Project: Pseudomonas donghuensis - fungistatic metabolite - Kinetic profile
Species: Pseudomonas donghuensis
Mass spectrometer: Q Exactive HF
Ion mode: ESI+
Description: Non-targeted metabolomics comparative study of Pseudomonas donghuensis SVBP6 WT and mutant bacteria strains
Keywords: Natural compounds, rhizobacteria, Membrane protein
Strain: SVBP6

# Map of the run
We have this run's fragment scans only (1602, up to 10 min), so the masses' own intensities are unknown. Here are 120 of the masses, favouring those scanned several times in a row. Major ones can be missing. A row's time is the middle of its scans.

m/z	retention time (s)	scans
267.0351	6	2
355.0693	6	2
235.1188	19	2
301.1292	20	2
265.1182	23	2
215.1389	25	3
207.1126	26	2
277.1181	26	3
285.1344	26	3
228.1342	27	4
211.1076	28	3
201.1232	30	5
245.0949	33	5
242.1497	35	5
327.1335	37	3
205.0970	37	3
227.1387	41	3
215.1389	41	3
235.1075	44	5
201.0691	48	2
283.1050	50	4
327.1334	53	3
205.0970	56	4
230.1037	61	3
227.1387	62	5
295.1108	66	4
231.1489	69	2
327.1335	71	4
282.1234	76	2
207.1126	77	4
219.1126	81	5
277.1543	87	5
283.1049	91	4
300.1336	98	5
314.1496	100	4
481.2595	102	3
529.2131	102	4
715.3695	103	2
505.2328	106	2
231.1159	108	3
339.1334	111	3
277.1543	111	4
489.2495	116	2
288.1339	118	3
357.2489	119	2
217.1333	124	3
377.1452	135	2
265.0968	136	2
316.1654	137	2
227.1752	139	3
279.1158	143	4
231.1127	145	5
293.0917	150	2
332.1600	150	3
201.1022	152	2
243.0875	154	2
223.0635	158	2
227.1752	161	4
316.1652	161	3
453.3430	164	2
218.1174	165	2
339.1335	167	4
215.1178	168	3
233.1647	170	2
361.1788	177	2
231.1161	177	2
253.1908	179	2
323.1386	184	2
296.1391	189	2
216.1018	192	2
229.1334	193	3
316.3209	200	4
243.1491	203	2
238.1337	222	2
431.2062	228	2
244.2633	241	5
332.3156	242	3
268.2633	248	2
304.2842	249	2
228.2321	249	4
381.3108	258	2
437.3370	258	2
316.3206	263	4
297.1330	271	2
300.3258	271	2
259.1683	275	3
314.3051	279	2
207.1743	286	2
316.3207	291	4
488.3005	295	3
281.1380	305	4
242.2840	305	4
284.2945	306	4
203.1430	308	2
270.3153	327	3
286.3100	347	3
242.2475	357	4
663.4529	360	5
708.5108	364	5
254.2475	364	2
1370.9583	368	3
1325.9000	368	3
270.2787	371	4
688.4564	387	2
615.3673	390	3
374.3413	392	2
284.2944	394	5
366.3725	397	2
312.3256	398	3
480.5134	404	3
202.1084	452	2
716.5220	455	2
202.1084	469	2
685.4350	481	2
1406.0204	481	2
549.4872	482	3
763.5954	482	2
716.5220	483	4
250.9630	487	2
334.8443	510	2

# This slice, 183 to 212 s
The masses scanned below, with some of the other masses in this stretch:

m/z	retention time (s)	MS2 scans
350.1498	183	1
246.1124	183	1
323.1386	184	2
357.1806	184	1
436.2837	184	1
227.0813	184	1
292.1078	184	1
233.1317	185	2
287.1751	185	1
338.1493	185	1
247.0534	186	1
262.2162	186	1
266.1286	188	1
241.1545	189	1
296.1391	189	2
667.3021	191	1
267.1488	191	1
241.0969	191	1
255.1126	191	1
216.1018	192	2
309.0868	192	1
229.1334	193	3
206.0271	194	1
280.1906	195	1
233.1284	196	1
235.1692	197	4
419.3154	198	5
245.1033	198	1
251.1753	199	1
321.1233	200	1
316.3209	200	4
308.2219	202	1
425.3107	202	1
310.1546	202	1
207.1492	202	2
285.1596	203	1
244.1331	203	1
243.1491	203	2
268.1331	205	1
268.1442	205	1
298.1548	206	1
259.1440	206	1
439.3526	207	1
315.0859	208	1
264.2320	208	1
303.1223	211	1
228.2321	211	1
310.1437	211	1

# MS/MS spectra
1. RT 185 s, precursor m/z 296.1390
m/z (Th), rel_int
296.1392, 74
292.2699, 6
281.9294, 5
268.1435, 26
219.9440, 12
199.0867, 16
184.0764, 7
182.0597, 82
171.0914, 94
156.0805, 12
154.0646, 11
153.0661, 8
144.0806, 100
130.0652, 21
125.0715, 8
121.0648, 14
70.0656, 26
Ion C17H18N3O2+, likely [M+H]+ of C17H17N3O2; structure open. (p = 0.97).
Annotated peaks:
- 70.0656 C4H8N+
- 121.0648 C8H9O+
- 125.0715 C6H9N2O+
- 130.0652 C9H8N+
- 144.0806 C10H10N+
- 153.0661 C7H9N2O2+
- 154.0646 C11H8N+
- 156.0805 C11H10N+
- 171.0914 C11H11N2+
- 182.0597 C12H8NO+
- 184.0764 C12H10NO+
- 199.0867 C12H11N2O+ (C5H7NO lost)
- 296.1392 precursor
Possible structures for C17H17N3O2 [M+H]+ (probability):
- O=C1C2Cc3c([nH]c4ccccc34)CN2C(=O)C2CCCN12: 48%
- Cc1[nH]c2ccccc2c1C=C1NC(=O)C2CCCN2C1=O: 5%
- O=C1C2Cc3c([nH]c4ccccc34)CN2C(=O)CN1C1CC1: 4%
- not listed: 43%

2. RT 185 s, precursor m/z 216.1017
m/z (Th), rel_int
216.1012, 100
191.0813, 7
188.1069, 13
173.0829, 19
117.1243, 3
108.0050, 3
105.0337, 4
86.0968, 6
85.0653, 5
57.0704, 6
The ion is C13H14NO2+. (p = 0.94).
Annotated peaks:
- 57.0704 C4H9+
- 85.0653 C5H9O+
- 105.0337 C7H5O+
- 173.0829 C11H11NO+•
- 188.1069 C12H14NO+ (CO lost)
- 216.1012 precursor

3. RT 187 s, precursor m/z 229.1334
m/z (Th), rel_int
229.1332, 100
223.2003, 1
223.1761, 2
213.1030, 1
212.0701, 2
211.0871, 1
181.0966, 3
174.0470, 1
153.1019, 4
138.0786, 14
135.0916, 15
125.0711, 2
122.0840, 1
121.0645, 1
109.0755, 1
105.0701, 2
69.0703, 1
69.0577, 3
Tentative composition C14H17N2O+. This scan alone may not settle the call. (p = 0.72).
Annotated peaks:
- 69.0703 C5H9+
- 105.0701 C8H9+
- 109.0755 C6H9N2+
- 121.0645 C8H9O+
- 125.0711 C6H9N2O+
- 135.0916 C8H11N2+ (C6H6O lost)
- 138.0786 C7H10N2O+•
- 153.1019 C8H13N2O+ (C6H4 lost)
- 213.1030 C13H13N2O+ (CH4 lost)
- 229.1332 precursor

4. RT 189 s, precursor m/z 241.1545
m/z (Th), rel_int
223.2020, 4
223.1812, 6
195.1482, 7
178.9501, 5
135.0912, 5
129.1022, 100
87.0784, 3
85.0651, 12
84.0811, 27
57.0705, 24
Ion C12H21N2O3+, likely [M+H]+ of C12H20N2O3; structure open. (p = 0.91). Class: Carboxylic acids and derivatives.
Annotated peaks:
- 57.0705 C4H9+
- 84.0811 C5H10N+
- 85.0651 C5H9O+
- 129.1022 C6H13N2O+
- 135.0912 C8H11N2+
Possible structures for C12H20N2O3 [M+H]+ (probability):
- CCC(C)C(=O)C(=O)NC1CCCCNC1=O (in silico): 13%
- CC(=O)CCCC(=O)NC1CCCCNC1=O (in silico): 4%
- CC(C)CC(=O)C(=O)NC1CCCCNC1=O (in silico): 3%
- not listed: 80%

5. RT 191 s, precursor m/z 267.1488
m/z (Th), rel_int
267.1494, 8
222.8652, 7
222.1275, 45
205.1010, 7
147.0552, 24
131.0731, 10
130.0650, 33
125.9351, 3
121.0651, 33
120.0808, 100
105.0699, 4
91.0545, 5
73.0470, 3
The ion is C17H19N2O+. (p = 0.99).
Annotated peaks:
- 91.0545 C7H7+
- 105.0699 C8H9+
- 120.0808 C8H10N+
- 121.0651 C8H9O+
- 130.0650 C9H8N+
- 131.0731 C9H9N+•
- 147.0552 C8H7N2O+
- 205.1010 C16H13+ (CH6N2O lost)
- 222.1275 C16H16N+ (CH3NO lost)
- 267.1494 precursor

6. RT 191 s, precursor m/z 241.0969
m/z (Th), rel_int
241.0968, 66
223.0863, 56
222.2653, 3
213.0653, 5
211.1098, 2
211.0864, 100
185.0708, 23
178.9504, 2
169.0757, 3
Ion C14H13N2O2+, likely [M+H]+ of C14H12N2O2; structure open. (p = 1.00).
Annotated peaks:
- 185.0708 C11H9N2O+ (C3H4O lost)
- 211.0864 C13H11N2O+ (CH2O lost)
- 213.0653 C12H9N2O2+ (C2H4 lost)
- 223.0863 C14H11N2O+ (H2O lost)
- 241.0968 precursor
Possible structures for C14H12N2O2 [M+H]+ (probability):
- 3-hydroxy-1-(9H-pyrido[3,4-b]indol-1-yl)propan-1-one, O=C(CCO)c1nccc2c1[nH]c1ccccc12 (in silico): 21%
- not listed: 79%

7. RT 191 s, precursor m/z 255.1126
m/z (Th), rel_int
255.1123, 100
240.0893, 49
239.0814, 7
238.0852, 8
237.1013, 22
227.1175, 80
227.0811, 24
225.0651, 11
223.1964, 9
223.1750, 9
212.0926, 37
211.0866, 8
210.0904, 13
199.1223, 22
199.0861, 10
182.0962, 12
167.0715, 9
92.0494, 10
Ion C15H15N2O2+, likely [M+H]+ of C15H14N2O2; structure open. (p = 0.90).
Annotated peaks:
- 92.0494 C6H6N+
- 182.0962 C13H12N+ (C2H3NO2 lost)
- 199.0861 C12H11N2O+ (C3H4O lost)
- 199.1223 C13H15N2+ (C2O2 lost)
- 211.0866 C13H11N2O+ (C2H4O lost)
- 225.0651 C13H9N2O2+ (C2H6 lost)
- 227.0811 C13H11N2O2+ (C2H4 lost)
- 227.1175 C14H15N2O+ (CO lost)
- 239.0814 C14H11N2O2+ (CH4 lost)
- 240.0893 C14H12N2O2+•
- 255.1123 precursor

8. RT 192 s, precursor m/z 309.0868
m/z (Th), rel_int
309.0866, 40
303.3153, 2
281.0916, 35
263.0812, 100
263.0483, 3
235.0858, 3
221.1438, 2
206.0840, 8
[M+H]+ of C17H12N2O4, probably Flazin, O=C(O)c1cc2c([nH]c3ccccc32)c(-c2ccc(CO)o2)n1. (p = 0.76).
Annotated peaks:
- 263.0812 C16H11N2O2+ (CH2O2 lost)
- 281.0916 C16H13N2O3+ (CO lost)
- 309.0866 precursor
Possible structures for C17H12N2O4 [M+H]+ (probability):
- Flazin, O=C(O)c1cc2c([nH]c3ccccc32)c(-c2ccc(CO)o2)n1: 76%
- not listed: 24%

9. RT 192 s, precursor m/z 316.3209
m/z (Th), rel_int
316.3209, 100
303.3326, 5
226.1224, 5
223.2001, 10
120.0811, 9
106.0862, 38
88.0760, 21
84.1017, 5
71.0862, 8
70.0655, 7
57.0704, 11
The ion is C19H42NO2+. (p = 1.00).
Annotated peaks:
- 57.0704 C4H9+
- 71.0862 C5H11+
- 316.3209 precursor

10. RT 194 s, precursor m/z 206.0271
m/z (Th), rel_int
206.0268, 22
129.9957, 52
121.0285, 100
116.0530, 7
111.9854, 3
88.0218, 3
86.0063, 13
Ion C10H8NO2S+, likely [M+H]+ of C10H7NO2S; structure open. (p = 0.98). Class: Organooxygen compounds.
Annotated peaks:
- 86.0063 C3H4NS+
- 121.0285 C7H5O2+ (C3H3NS lost)
- 129.9957 C4H4NO2S+ (C6H4 lost)
- 206.0268 precursor
Possible structures for C10H7NO2S [M+H]+ (probability):
- (4-hydroxyphenyl)-(1,3-thiazol-2-yl)methanone, O=C(c1ccc(O)cc1)c1nccs1: 44%
- (2-hydroxyphenyl)-(1,3-thiazol-2-yl)methanone, O=C(c1nccs1)c1ccccc1O: 32%
- not listed: 24%

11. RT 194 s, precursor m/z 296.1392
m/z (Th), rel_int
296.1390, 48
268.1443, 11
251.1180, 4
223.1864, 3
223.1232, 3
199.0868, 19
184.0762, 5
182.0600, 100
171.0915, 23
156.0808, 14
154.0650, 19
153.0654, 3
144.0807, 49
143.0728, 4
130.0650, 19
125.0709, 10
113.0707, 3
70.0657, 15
Ion C17H18N3O2+, likely [M+H]+ of C17H17N3O2; structure open. (p = 0.98).
Annotated peaks:
- 70.0657 C4H8N+
- 125.0709 C6H9N2O+
- 130.0650 C9H8N+
- 144.0807 C10H10N+
- 154.0650 C11H8N+
- 156.0808 C11H10N+
- 171.0915 C11H11N2+
- 182.0600 C12H8NO+
- 184.0762 C12H10NO+
- 199.0868 C12H11N2O+ (C5H7NO lost)
- 268.1443 C16H18N3O+ (CO lost)
- 296.1390 precursor
Possible structures for C17H17N3O2 [M+H]+ (probability):
- O=C1C2Cc3c([nH]c4ccccc34)CN2C(=O)C2CCCN12: 48%
- Cc1[nH]c2ccccc2c1C=C1NC(=O)C2CCCN2C1=O: 5%
- O=C1C2Cc3c([nH]c4ccccc34)CN2C(=O)CN1C1CC1: 4%
- not listed: 43%

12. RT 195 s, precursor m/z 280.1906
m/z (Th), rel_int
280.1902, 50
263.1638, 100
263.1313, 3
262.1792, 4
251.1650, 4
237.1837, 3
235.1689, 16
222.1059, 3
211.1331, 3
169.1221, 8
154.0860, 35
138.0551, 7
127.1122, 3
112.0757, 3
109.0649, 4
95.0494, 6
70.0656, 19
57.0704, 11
The ion is C16H26NO3+. (p = 1.00).
Annotated peaks:
- 57.0704 C4H9+
- 70.0656 C4H8N+
- 95.0494 C6H7O+
- 109.0649 C7H9O+
- 138.0551 C7H8NO2+
- 154.0860 C8H12NO2+
- 169.1221 C10H17O2+
- 235.1689 C15H23O2+ (CH3NO lost)
- 251.1650 C15H23O3+ (CH3N lost)
- 263.1638 C16H23O3+ (NH3 lost)
- 280.1902 precursor

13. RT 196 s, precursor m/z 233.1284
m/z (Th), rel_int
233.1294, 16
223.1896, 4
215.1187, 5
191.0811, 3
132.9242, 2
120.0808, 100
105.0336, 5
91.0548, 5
The ion is C13H17N2O2+. (p = 0.97).
Annotated peaks:
- 91.0548 C7H7+
- 105.0336 C7H5O+
- 120.0808 C8H10N+
- 215.1187 C13H15N2O+ (H2O lost)
- 233.1294 precursor

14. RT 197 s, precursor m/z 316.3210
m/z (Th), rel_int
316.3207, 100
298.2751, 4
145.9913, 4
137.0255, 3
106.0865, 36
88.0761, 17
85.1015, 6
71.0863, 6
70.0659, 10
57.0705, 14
The ion is C19H42NO2+. (p = 1.00).
Annotated peaks:
- 57.0705 C4H9+
- 71.0863 C5H11+
- 85.1015 C6H13+
- 316.3207 precursor

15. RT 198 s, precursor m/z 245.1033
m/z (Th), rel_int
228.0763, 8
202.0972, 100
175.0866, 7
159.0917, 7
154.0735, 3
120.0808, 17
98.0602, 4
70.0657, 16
Ion C12H13N4O2+, likely [M+H]+ of C12H12N4O2; structure open. (p = 0.94).
Annotated peaks:
- 70.0657 C4H8N+
- 98.0602 C5H8NO+
- 120.0808 C8H10N+
- 159.0917 C10H11N2+ (C2H2N2O2 lost)
- 175.0866 C10H11N2O+ (C2H2N2O lost)
- 202.0972 C11H12N3O+ (HNCO lost)
- 228.0763 C12H10N3O2+ (NH3 lost)

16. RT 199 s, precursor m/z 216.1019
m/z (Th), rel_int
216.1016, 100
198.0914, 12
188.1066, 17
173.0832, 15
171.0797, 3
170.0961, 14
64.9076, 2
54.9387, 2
Ion C13H14NO2+, likely [M+H]+ of C13H13NO2; structure open. (p = 0.97).
Annotated peaks:
- 170.0961 C12H12N+ (CH2O2 lost)
- 171.0797 C12H11O+ (CH3NO lost)
- 173.0832 C11H11NO+•
- 188.1066 C12H14NO+ (CO lost)
- 198.0914 C13H12NO+ (H2O lost)
- 216.1016 precursor

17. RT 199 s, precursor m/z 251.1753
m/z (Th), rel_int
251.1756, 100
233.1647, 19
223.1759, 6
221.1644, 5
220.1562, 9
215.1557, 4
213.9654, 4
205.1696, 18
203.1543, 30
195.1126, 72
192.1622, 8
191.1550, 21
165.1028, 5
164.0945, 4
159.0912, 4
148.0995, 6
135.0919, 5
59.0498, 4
Ion C14H23N2O2+, likely [M+H]+ of C14H22N2O2; structure open. (p = 0.83).
Annotated peaks:
- 59.0498 C3H7O+
- 135.0919 C8H11N2+
- 165.1028 C9H13N2O+ (C5H10O lost)
- 191.1550 C12H19N2+ (C2H4O2 lost)
- 192.1622 C12H20N2+•
- 195.1126 C10H15N2O2+ (C4H8 lost)
- 203.1543 C13H19N2+ (CH4O2 lost)
- 205.1696 C13H21N2+ (CH2O2 lost)
- 220.1562 C13H20N2O+•
- 221.1644 C13H21N2O+ (CH2O lost)
- 233.1647 C14H21N2O+ (H2O lost)
- 251.1756 precursor

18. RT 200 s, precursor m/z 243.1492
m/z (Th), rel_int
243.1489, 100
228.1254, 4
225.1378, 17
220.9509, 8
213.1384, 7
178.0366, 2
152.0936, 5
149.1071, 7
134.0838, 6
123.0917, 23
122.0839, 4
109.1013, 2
Tentative composition C15H19N2O+. (p = 0.84).
Annotated peaks:
- 109.1013 C8H13+
- 122.0839 C7H10N2+•
- 123.0917 C7H11N2+
- 134.0838 C8H10N2+•
- 149.1071 C9H13N2+ (C6H6O lost)
- 152.0936 C8H12N2O+•
- 213.1384 C14H17N2+ (CH2O lost)
- 225.1378 C15H17N2+ (H2O lost)
- 228.1254 C14H16N2O+•
- 243.1489 precursor

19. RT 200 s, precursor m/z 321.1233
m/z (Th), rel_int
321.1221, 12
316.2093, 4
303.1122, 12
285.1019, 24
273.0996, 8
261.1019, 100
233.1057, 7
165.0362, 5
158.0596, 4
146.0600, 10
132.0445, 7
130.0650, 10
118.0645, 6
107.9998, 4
Ion C19H17N2O3+, likely [M+H]+ of C19H16N2O3; structure open. (p = 0.86).
Annotated peaks:
- 118.0645 C8H8N+
- 130.0650 C9H8N+
- 132.0445 C8H6NO+
- 146.0600 C9H8NO+
- 158.0596 C10H8NO+
- 261.1019 C17H13N2O+ (C2H4O2 lost)
- 285.1019 C19H13N2O+ (2 H2O lost)
- 303.1122 C19H15N2O2+ (H2O lost)
- 321.1221 precursor
Possible structures for C19H16N2O3 [M+H]+ (probability):
- CC(=O)CC1(O)c2cc(C)ccc2-n2c1nc1ccccc1c2=O: 28%
- not listed: 72%

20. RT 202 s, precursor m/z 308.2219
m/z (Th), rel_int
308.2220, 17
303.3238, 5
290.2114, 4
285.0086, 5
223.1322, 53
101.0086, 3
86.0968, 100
Ion C18H30NO3+, likely [M+H]+ of C18H29NO3; structure open. (p = 0.96).
Annotated peaks:
- 86.0968 C5H12N+
- 223.1322 C13H19O3+ (C5H11N lost)
- 290.2114 C18H28NO2+ (H2O lost)
- 308.2220 precursor
Possible structures for C18H29NO3 [M+H]+ (probability):
- Amprotropine, CCN(CC)CC(C)(C)COC(=O)C(CO)c1ccccc1: 21%
- not listed: 79%

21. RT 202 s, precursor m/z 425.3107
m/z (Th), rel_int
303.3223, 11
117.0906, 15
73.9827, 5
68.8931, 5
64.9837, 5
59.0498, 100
[M+H]+ of C21H44O8, probably PPG (7), CC(O)COC(C)COC(C)COC(C)COC(C)COC(C)COC(C)CO. (p = 0.82).
Annotated peaks:
- 59.0498 C3H7O+
- 117.0906 C6H13O2+
Possible structures for C21H44O8 [M+H]+ (probability):
- PPG (7), CC(O)COC(C)COC(C)COC(C)COC(C)COC(C)COC(C)CO: 82%
- not listed: 18%

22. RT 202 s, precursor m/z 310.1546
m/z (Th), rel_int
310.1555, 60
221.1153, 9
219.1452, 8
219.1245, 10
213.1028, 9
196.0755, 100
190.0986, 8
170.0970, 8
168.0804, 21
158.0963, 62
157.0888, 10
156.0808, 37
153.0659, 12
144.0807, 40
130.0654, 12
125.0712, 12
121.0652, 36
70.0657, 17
Tentatively CC1c2[nH]c3ccccc3c2CC2C(=O)N3CCCC3C(=O)N21 or a related isomer (C18H19N3O2, [M+H]+). (p = 0.51).
Annotated peaks:
- 70.0657 C4H8N+
- 121.0652 C8H9O+
- 125.0712 C6H9N2O+
- 130.0654 C9H8N+
- 144.0807 C10H10N+
- 153.0659 C7H9N2O2+
- 156.0808 C11H10N+
- 157.0888 C11H11N+•
- 158.0963 C11H12N+
- 168.0804 C12H10N+
- 170.0970 C12H12N+
- 196.0755 C13H10NO+
- 213.1028 C13H13N2O+ (C5H7NO lost)
- 310.1555 precursor

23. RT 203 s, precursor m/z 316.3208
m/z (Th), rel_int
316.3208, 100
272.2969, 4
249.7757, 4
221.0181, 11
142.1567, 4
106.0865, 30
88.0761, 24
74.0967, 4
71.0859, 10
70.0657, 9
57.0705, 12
The ion is C19H42NO2+. (p = 1.00).
Annotated peaks:
- 57.0705 C4H9+
- 71.0859 C5H11+
- 316.3208 precursor

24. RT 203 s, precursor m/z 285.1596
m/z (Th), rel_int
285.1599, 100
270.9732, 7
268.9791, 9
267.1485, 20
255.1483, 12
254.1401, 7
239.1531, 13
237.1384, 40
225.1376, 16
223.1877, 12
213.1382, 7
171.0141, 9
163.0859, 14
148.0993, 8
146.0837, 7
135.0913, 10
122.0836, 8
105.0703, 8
Ion C17H21N2O2+, likely [M+H]+ of C17H20N2O2; structure open. (p = 0.86).
Annotated peaks:
- 105.0703 C8H9+
- 122.0836 C7H10N2+•
- 135.0913 C8H11N2+
- 146.0837 C9H10N2+•
- 148.0993 C9H12N2+•
- 163.0859 C9H11N2O+
- 213.1382 C14H17N2+ (C3H4O2 lost)
- 237.1384 C16H17N2+ (CH4O2 lost)
- 267.1485 C17H19N2O+ (H2O lost)
- 285.1599 precursor
Possible structures for C17H20N2O2 [M+H]+ (probability):
- tropicamide, CCN(Cc1ccncc1)C(=O)C(CO)c1ccccc1: 19%
- not listed: 81%

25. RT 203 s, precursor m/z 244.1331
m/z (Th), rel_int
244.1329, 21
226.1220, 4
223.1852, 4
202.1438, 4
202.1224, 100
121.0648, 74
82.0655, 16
The ion is C15H18NO2+. (p = 0.99).
Annotated peaks:
- 82.0655 C5H8N+
- 121.0648 C8H9O+
- 202.1224 C13H16NO+ (C2H2O lost)
- 244.1329 precursor

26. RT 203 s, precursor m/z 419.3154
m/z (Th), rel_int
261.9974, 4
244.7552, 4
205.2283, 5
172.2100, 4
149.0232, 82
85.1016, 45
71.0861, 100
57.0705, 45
Ion C26H43O4+, likely [M+H]+ of C26H42O4; structure open. (p = 0.98). Class: Benzene and substituted derivatives.
Annotated peaks:
- 57.0705 C4H9+
- 71.0861 C5H11+
- 85.1016 C6H13+
- 149.0232 C8H5O3+

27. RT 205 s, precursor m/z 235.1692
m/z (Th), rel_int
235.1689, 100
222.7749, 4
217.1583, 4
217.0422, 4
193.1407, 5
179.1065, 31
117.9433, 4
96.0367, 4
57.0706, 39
[M+H]+ of C15H22O2; best candidate, uncertain: 3,5-Ditert-butyl-4-hydroxybenzaldehyde, CC(C)(C)c1cc(C=O)cc(C(C)(C)C)c1O. (p = 0.52).
Annotated peaks:
- 57.0706 C4H9+
- 179.1065 C11H15O2+ (C4H8 lost)
- 217.1583 C15H21O+ (H2O lost)
- 235.1689 precursor
Possible structures for C15H22O2 [M+H]+ (probability):
- 3,5-Ditert-butyl-4-hydroxybenzaldehyde, CC(C)(C)c1cc(C=O)cc(C(C)(C)C)c1O: 52%
- 3,5-Di-tert-butylsalicylaldehyde, CC(C)(C)c1cc(C=O)c(O)c(C(C)(C)C)c1: 4%
- not listed: 44%

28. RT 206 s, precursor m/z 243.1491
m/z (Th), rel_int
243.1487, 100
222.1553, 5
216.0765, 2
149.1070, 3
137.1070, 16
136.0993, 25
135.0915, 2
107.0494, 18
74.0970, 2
Ion C15H19N2O+, likely [M+H]+ of C15H18N2O; structure open. (p = 0.98).
Annotated peaks:
- 74.0970 C4H12N+
- 107.0494 C7H7O+
- 135.0915 C8H11N2+
- 136.0993 C8H12N2+•
- 137.1070 C8H13N2+
- 149.1070 C9H13N2+ (C6H6O lost)
- 243.1487 precursor

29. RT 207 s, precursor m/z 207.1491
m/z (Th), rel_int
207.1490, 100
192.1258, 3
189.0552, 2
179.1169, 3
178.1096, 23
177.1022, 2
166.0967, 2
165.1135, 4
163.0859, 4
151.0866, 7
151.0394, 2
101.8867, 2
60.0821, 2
Ion C12H19N2O+, likely [M+H]+ of C12H18N2O; structure open. (p = 0.84).
Annotated peaks:
- 151.0866 C8H11N2O+ (C4H8 lost)
- 163.0859 C9H11N2O+ (C3H8 lost)
- 177.1022 C10H13N2O+ (C2H6 lost)
- 178.1096 C10H14N2O+•
- 192.1258 C11H16N2O+•
- 207.1490 precursor

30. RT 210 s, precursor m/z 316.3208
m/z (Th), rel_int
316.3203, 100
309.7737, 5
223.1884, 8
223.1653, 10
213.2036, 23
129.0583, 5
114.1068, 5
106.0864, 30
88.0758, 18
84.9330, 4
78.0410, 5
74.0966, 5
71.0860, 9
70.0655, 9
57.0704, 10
The ion is C19H42NO2+. (p = 0.93).
Annotated peaks:
- 57.0704 C4H9+
- 70.0655 C4H8N+
- 71.0860 C5H11+
- 74.0966 C4H12N+
- 88.0758 C4H10NO+
- 106.0864 C4H12NO2+
- 316.3203 precursor
Possible structures (probability):
- Methyl stearate, CCCCCCCCCCCCCCCCCC(=O)OC as [M+NH4]+: 28%
- FA 19:0, CCCCCCCCCCCCCCCCCCC(=O)O as [M+NH4]+: 15%
- 2-[2-hydroxyethyl(pentadecyl)amino]ethanol, CCCCCCCCCCCCCCCN(CCO)CCO as [M+H]+: 4%
- not listed: 53%

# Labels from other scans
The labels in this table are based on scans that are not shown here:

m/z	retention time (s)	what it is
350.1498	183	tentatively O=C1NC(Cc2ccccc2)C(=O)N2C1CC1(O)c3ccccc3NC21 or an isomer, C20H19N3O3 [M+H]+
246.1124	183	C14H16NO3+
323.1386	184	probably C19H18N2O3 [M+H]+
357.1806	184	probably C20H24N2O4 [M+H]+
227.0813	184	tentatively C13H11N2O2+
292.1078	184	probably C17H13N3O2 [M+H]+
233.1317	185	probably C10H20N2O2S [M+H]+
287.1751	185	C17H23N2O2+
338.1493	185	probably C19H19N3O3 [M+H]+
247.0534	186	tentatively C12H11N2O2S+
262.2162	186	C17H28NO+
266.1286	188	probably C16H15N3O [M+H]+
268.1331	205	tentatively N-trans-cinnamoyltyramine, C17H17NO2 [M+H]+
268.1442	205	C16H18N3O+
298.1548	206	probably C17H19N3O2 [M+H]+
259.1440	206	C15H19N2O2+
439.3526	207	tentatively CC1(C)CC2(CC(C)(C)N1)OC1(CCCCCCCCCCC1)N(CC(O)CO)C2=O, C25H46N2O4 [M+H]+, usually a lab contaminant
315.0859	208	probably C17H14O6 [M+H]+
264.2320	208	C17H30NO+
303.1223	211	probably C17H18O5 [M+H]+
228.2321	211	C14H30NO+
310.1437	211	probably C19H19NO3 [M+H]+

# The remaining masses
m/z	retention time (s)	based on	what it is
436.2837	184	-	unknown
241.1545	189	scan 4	probably C12H20N2O3 [M+H]+
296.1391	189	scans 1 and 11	probably C17H17N3O2 [M+H]+
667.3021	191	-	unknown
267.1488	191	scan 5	C17H19N2O+
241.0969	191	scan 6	probably C14H12N2O2 [M+H]+
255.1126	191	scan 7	probably C15H14N2O2 [M+H]+
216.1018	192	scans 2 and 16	probably C13H13NO2 [M+H]+
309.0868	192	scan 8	likely Flazin, C17H12N2O4 [M+H]+
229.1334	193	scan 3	tentatively C14H17N2O+
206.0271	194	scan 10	probably C10H7NO2S [M+H]+
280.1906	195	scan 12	C16H26NO3+
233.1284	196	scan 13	C13H17N2O2+
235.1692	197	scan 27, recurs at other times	tentatively 3,5-Ditert-butyl-4-hydroxybenzaldehyde, C15H22O2 [M+H]+, usually a lab contaminant (perhaps background, or a peak's tail)
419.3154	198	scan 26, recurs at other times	probably C26H42O4 [M+H]+ (perhaps background, or a peak's tail)
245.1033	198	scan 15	probably C12H12N4O2 [M+H]+
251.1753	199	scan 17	probably C14H22N2O2 [M+H]+
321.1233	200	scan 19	probably C19H16N2O3 [M+H]+
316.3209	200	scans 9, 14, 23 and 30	C19H42NO2+
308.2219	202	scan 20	probably C18H29NO3 [M+H]+
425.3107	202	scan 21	likely PPG (7), C21H44O8 [M+H]+, usually a lab contaminant
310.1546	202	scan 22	tentatively CC1c2[nH]c3ccccc3c2CC2C(=O)N3CCCC3C(=O)N21 or an isomer, C18H19N3O2 [M+H]+
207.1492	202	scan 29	probably C12H18N2O [M+H]+
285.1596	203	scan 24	probably C17H20N2O2 [M+H]+
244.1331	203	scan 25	C15H18NO2+
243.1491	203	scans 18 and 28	probably C15H18N2O [M+H]+